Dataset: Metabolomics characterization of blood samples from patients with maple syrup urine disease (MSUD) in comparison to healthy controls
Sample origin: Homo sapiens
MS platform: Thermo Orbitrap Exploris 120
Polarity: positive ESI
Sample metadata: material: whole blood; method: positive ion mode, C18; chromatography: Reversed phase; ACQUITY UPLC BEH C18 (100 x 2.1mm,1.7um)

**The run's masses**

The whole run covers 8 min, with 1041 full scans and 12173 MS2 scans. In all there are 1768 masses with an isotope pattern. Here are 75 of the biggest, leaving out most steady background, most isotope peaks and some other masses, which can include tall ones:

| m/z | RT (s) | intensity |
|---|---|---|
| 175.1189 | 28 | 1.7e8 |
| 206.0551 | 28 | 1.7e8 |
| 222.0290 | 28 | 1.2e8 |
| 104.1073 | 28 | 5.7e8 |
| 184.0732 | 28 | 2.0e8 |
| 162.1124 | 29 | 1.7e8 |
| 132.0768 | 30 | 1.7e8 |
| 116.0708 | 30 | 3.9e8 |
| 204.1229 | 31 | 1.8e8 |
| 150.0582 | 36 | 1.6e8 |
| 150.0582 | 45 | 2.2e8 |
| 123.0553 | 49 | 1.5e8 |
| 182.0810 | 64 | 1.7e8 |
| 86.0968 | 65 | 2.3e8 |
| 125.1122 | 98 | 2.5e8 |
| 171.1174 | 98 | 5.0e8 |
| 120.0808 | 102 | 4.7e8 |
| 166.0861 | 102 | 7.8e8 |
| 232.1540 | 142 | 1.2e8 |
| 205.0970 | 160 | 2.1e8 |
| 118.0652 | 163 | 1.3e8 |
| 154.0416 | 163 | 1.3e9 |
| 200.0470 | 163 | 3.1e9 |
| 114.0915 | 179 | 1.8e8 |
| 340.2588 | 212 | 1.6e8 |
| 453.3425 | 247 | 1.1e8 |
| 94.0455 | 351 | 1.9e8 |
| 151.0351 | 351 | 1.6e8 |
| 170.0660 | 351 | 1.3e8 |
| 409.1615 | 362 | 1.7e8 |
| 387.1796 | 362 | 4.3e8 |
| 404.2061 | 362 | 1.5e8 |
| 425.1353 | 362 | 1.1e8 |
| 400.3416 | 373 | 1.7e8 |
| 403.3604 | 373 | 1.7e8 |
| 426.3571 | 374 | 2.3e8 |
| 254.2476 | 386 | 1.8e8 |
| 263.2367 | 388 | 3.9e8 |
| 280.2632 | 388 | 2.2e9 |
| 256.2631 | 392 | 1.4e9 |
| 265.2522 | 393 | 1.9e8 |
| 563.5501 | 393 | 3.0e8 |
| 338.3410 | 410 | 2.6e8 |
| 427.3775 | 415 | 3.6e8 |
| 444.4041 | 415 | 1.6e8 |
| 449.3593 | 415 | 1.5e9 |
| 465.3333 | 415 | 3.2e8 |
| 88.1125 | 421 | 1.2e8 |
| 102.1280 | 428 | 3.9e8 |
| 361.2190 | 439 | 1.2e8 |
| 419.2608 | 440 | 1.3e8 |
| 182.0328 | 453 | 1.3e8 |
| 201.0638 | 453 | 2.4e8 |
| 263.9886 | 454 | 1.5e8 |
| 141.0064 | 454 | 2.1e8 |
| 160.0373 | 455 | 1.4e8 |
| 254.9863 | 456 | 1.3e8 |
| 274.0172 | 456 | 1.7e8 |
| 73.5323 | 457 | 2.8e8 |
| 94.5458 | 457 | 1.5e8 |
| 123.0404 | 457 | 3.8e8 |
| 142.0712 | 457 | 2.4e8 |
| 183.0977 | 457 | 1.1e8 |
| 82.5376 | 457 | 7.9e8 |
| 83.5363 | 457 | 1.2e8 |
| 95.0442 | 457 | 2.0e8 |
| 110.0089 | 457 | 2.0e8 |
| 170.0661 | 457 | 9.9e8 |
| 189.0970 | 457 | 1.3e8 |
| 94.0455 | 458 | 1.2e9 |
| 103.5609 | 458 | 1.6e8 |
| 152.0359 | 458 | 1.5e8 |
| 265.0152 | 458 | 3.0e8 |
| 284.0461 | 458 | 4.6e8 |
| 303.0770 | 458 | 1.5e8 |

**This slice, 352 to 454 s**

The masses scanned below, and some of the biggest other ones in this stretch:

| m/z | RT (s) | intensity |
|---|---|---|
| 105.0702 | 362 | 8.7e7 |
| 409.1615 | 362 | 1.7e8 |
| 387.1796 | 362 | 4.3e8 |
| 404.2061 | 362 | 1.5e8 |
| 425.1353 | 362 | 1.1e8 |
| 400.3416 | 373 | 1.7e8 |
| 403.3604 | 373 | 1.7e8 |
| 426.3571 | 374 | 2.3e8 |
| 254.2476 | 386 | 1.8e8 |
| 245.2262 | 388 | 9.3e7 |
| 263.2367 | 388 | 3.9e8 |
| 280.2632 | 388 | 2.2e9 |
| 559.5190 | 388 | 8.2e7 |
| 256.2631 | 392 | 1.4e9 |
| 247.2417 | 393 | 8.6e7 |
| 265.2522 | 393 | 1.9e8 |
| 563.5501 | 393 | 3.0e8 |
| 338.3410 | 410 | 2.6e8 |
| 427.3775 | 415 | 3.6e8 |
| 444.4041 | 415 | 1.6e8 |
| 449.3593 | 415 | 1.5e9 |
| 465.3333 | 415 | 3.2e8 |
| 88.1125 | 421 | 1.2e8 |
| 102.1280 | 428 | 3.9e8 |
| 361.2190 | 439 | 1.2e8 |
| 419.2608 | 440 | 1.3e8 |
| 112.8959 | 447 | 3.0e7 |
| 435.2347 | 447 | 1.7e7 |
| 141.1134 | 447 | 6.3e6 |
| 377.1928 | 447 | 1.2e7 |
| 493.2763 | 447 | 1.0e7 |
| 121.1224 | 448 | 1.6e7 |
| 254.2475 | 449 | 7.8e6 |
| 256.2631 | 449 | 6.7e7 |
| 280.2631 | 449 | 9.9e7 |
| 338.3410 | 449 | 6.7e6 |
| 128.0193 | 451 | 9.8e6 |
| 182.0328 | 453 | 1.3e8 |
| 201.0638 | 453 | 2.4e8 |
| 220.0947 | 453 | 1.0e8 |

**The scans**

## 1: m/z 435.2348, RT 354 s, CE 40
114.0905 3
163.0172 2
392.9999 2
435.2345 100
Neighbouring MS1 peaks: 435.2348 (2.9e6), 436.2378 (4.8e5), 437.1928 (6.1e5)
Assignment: Ion formula probably C19H40KO8+. This ion alone may not settle the call.

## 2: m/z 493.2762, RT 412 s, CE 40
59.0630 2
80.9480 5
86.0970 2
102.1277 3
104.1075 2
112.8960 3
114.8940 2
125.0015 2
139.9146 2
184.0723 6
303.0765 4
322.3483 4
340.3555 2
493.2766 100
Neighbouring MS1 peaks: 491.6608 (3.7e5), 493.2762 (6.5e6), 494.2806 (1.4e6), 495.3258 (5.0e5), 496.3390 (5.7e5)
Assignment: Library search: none. Formula: undetermined. Small ions: 104.1075 C5H14NO+, 102.1277 C6H16N+, 86.0970 C5H12N+.

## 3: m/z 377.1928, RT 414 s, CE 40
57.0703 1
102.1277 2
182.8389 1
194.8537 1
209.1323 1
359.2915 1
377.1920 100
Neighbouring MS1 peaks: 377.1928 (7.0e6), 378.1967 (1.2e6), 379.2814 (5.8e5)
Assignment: Ion formula C16H34KO7+; adduct and structure open. This ion alone may not settle the call.

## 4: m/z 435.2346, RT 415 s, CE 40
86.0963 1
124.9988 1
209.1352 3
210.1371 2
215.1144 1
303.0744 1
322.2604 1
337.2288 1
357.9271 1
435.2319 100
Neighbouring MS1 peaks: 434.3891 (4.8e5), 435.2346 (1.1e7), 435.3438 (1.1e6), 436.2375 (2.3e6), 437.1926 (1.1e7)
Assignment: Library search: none. Formula: undetermined. Small ions: 86.0963 C5H12N+.

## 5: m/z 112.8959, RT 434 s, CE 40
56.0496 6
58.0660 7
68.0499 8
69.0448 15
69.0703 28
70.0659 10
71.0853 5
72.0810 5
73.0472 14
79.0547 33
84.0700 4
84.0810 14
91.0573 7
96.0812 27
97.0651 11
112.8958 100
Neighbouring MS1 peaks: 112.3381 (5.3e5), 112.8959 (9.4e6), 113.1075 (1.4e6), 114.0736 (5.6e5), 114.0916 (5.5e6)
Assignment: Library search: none. Formula: undetermined.

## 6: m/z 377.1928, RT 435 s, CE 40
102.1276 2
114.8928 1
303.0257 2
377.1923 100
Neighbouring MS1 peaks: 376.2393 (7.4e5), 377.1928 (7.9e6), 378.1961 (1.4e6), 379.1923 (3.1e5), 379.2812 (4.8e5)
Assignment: Ion formula C16H34KO7+; adduct and structure open. This ion alone may not settle the call.

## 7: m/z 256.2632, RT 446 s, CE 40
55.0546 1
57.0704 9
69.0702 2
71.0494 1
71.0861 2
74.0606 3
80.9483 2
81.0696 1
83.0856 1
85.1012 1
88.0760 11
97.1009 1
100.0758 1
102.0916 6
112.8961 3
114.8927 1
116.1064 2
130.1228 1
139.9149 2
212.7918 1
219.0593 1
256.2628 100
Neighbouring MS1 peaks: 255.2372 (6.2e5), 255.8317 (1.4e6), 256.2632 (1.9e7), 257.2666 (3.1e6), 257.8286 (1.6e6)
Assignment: Likely Palmitamide, CCCCCCCCCCCCCCCC(N)=O or a close isomer (C16H33NO, [M+H]+). (p = 0.86).
Peak formulas, by exact mass:
- 256.2628: C16H34NO+ (precursor)
- 130.1228: C7H16NO+
- 116.1064: C6H14NO+
- 102.0916: C5H12NO+
- 100.0758: C5H10NO+
- 97.1009: C7H13+
- 88.0760: C4H10NO+
- 85.1012: C6H13+
- 83.0856: C6H11+
- 81.0696: C6H9+
- 74.0606: C3H8NO+
- 71.0861: C5H11+
- 71.0494: C4H7O+
- 69.0702: C5H9+
- 57.0704: C4H9+
- 55.0546: C4H7+

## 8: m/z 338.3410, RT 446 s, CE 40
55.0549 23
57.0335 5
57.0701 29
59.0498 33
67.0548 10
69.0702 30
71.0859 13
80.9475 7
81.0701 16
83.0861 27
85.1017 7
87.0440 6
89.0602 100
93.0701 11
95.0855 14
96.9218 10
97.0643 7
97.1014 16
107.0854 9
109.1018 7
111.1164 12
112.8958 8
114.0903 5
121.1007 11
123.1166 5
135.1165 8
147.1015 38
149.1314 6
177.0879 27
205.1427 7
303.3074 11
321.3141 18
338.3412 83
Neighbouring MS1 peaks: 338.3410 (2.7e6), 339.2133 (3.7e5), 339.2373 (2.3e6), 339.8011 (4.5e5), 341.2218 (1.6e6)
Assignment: Ion formula C22H44NO+; adduct and structure open. (p = 0.94).
Peak formulas, by exact mass:
- 338.3412: C22H44NO+ (precursor)
- 135.1165: C10H15+
- 123.1166: C9H15+
- 121.1007: C9H13+
- 111.1164: C8H15+
- 109.1018: C8H13+
- 107.0854: C8H11+
- 97.1014: C7H13+
- 97.0643: C6H9O+
- 95.0855: C7H11+
- 93.0701: C7H9+
- 85.1017: C6H13+
- 83.0861: C6H11+
- 81.0701: C6H9+
- 71.0859: C5H11+
- 69.0702: C5H9+
- 67.0548: C5H7+
- 59.0498: C3H7O+
- 57.0701: C4H9+
- 57.0335: C3H5O+
- 55.0549: C4H7+

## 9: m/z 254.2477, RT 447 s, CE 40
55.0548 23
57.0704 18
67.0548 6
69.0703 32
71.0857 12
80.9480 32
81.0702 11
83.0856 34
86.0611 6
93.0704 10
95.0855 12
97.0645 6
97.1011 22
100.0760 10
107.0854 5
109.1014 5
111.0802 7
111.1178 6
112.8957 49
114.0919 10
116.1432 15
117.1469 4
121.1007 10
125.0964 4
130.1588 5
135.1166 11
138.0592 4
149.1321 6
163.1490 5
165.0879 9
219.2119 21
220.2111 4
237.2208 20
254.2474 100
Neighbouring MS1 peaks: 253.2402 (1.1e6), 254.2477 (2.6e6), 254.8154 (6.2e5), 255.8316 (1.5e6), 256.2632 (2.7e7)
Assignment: Ion formula C16H32NO+; adduct and structure open. (p = 1.00). Class: Fatty Acyls.
Peak formulas, by exact mass:
- 254.2474: C16H32NO+ (precursor)
- 237.2208: C16H29O+ loss of NH3
- 219.2119: C16H27+ loss of H2O + NH3
- 135.1166: C10H15+
- 130.1588: C8H20N+
- 125.0964: C8H13O+
- 121.1007: C9H13+
- 116.1432: C7H18N+
- 114.0919: C6H12NO+
- 111.1178: C8H15+
- 111.0802: C7H11O+
- 109.1014: C8H13+
- 107.0854: C8H11+
- 100.0760: C5H10NO+
- 97.1011: C7H13+
- 97.0645: C6H9O+
- 95.0855: C7H11+
- 93.0704: C7H9+
- 86.0611: C4H8NO+
- 83.0856: C6H11+
- 81.0702: C6H9+
- 71.0857: C5H11+
- 69.0703: C5H9+
- 67.0548: C5H7+
- 57.0704: C4H9+
- 55.0548: C4H7+

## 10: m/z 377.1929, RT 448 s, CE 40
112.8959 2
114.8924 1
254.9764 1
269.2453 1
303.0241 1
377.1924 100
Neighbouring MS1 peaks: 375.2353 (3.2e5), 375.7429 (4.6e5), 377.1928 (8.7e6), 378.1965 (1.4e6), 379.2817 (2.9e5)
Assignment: Ion formula C16H34KO7+; adduct and structure open. This ion alone may not settle the call.

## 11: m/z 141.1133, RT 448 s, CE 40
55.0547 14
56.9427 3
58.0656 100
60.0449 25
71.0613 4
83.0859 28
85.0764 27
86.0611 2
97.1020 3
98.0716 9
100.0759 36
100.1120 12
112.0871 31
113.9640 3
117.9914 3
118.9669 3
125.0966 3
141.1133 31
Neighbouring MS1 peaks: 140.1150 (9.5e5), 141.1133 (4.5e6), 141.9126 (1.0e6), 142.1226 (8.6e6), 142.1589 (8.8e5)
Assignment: [M+H]+ of C6H12N4, probably Methenamine, C1N2CN3CN1CN(C2)C3. (p = 0.86).
Peak formulas, by exact mass:
- 141.1133: C6H13N4+ (precursor)
- 112.0871: C5H10N3+ loss of CH3N
- 98.0716: C4H8N3+ loss of C2H5N
- 85.0764: C4H9N2+ loss of C2H4N2
- 58.0656: C3H8N+ loss of C3H5N3
- 55.0547: C4H7+ loss of C2H6N4
Candidates for C6H12N4 [M+H]+, with the chance of each:
- Methenamine, C1N2CN3CN1CN(C2)C3 0.86
- something else 0.14

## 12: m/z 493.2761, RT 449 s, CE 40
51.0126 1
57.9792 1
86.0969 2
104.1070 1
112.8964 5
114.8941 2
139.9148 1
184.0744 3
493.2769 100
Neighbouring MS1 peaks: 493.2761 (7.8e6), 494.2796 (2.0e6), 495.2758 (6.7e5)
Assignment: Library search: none. Formula: undetermined. Small ions: 104.1070 C5H14NO+, 86.0969 C5H12N+.

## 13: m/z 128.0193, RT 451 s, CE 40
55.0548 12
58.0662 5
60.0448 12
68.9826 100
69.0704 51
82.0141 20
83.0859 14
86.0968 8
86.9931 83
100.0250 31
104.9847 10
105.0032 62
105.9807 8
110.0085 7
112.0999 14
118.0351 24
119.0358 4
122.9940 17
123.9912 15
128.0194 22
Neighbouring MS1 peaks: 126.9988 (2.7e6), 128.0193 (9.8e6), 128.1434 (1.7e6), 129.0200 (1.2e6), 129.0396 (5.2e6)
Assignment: Likely magnesium adduct ion: MgC3H6NO3+. (p = 0.82)

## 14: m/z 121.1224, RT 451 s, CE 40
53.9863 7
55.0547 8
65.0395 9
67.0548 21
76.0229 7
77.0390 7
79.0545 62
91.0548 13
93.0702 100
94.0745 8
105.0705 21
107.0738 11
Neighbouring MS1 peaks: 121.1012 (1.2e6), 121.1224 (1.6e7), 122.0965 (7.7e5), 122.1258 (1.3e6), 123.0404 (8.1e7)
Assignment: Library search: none. Formula: undetermined.

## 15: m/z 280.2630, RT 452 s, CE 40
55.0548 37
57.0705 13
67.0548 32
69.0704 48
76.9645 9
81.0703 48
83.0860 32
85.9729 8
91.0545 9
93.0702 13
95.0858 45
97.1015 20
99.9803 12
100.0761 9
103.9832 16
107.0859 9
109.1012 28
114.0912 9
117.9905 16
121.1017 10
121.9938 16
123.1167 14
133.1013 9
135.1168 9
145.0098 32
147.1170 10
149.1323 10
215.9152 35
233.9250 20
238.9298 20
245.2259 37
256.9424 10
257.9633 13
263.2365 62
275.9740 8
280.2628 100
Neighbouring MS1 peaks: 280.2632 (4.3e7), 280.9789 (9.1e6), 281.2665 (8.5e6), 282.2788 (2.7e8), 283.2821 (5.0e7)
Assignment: Tentatively the lipid FA 18:2 amide (C18H33NO, [M+H]+). (p = 0.52).
Peak formulas, by exact mass:
- 280.2628: C18H34NO+ (precursor)
- 263.2365: C18H31O+ loss of NH3
- 245.2259: C18H29+ loss of H2O + NH3
- 149.1323: C11H17+
- 147.1170: C11H15+
- 135.1168: C10H15+
- 133.1013: C10H13+
- 123.1167: C9H15+
- 121.1017: C9H13+
- 114.0912: C6H12NO+
- 109.1012: C8H13+
- 107.0859: C8H11+
- 100.0761: C5H10NO+
- 97.1015: C7H13+
- 95.0858: C7H11+
- 93.0702: C7H9+
- 91.0545: C7H7+
- 83.0860: C6H11+
- 81.0703: C6H9+
- 69.0704: C5H9+
- 67.0548: C5H7+
- 57.0705: C4H9+
- 55.0548: C4H7+

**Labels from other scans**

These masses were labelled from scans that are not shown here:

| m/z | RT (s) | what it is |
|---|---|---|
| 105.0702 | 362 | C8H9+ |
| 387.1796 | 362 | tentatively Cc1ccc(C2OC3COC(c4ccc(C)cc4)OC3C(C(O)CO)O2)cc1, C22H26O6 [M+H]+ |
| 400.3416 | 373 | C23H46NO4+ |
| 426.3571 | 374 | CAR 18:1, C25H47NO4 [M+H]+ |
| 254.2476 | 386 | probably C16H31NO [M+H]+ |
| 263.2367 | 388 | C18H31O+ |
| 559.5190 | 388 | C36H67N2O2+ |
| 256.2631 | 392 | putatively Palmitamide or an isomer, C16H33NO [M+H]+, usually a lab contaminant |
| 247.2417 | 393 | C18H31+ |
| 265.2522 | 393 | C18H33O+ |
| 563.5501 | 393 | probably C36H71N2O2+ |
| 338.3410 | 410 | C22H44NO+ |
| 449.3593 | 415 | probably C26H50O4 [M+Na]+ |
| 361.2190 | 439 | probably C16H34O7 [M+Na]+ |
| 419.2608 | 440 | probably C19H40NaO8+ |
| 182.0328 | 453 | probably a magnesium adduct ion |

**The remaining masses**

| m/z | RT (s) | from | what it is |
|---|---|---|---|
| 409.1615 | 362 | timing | probably [M+Na]+ of the molecule that gives 387.1796 (C22H26O6) |
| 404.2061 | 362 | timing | probably [M+NH4]+ of the molecule that gives 387.1796 (C22H26O6) |
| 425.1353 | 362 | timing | probably [M+K]+ of the molecule that gives 387.1796 (C22H26O6) |
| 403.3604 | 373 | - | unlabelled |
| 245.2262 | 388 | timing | probably [M+H-H2O]+ of the molecule that gives 263.2367 (C18H30O) |
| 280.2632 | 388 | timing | probably [M+NH4]+ of the molecule that gives 263.2367 (C18H30O) |
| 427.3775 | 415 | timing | probably [M+H]+ of the molecule that gives 449.3593 (C26H50O4) |
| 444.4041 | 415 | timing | probably [M+NH4]+ of the molecule that gives 449.3593 (C26H50O4) |
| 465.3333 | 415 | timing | probably [M+K]+ of the molecule that gives 449.3593 (C26H50O4) |
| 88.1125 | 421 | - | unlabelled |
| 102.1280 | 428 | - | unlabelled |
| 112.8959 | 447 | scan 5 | unlabelled |
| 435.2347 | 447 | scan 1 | tentatively C19H40KO8+ |
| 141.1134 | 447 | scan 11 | likely Methenamine, C6H12N4 [M+H]+, usually a lab contaminant |
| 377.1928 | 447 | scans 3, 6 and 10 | probably C16H34KO7+ |
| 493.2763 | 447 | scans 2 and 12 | unlabelled |
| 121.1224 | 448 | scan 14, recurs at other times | unlabelled (perhaps background, or a peak's tail) |
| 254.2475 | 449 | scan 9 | C16H32NO+ |
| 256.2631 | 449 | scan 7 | likely Palmitamide or an isomer, C16H33NO [M+H]+, usually a lab contaminant |
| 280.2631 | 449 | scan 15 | tentatively FA 18:2 amide, C18H33NO [M+H]+ |
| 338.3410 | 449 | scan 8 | C22H44NO+ |
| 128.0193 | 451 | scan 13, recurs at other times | probably a magnesium adduct ion (perhaps background, or a peak's tail) |
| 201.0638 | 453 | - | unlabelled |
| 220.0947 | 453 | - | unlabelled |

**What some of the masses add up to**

- At 362 s, 4 masses probably come from one molecule, tentatively Cc1ccc(C2OC3COC(c4ccc(C)cc4)OC3C(C(O)CO)O2)cc1 (C22H26O6): 387.1796 [M+H]+, 409.1615 [M+Na]+, 404.2061 [M+NH4]+ and 425.1353 [M+K]+.
- At 388 s, 3 masses probably come from one molecule, C18H30O: 263.2367 [M+H]+, 280.2632 [M+NH4]+ and 245.2262 [M+H-H2O]+.
- At 415 s, 4 masses probably come from one molecule, C26H50O4: 449.3593 [M+Na]+, 427.3775 [M+H]+, 444.4041 [M+NH4]+ and 465.3333 [M+K]+.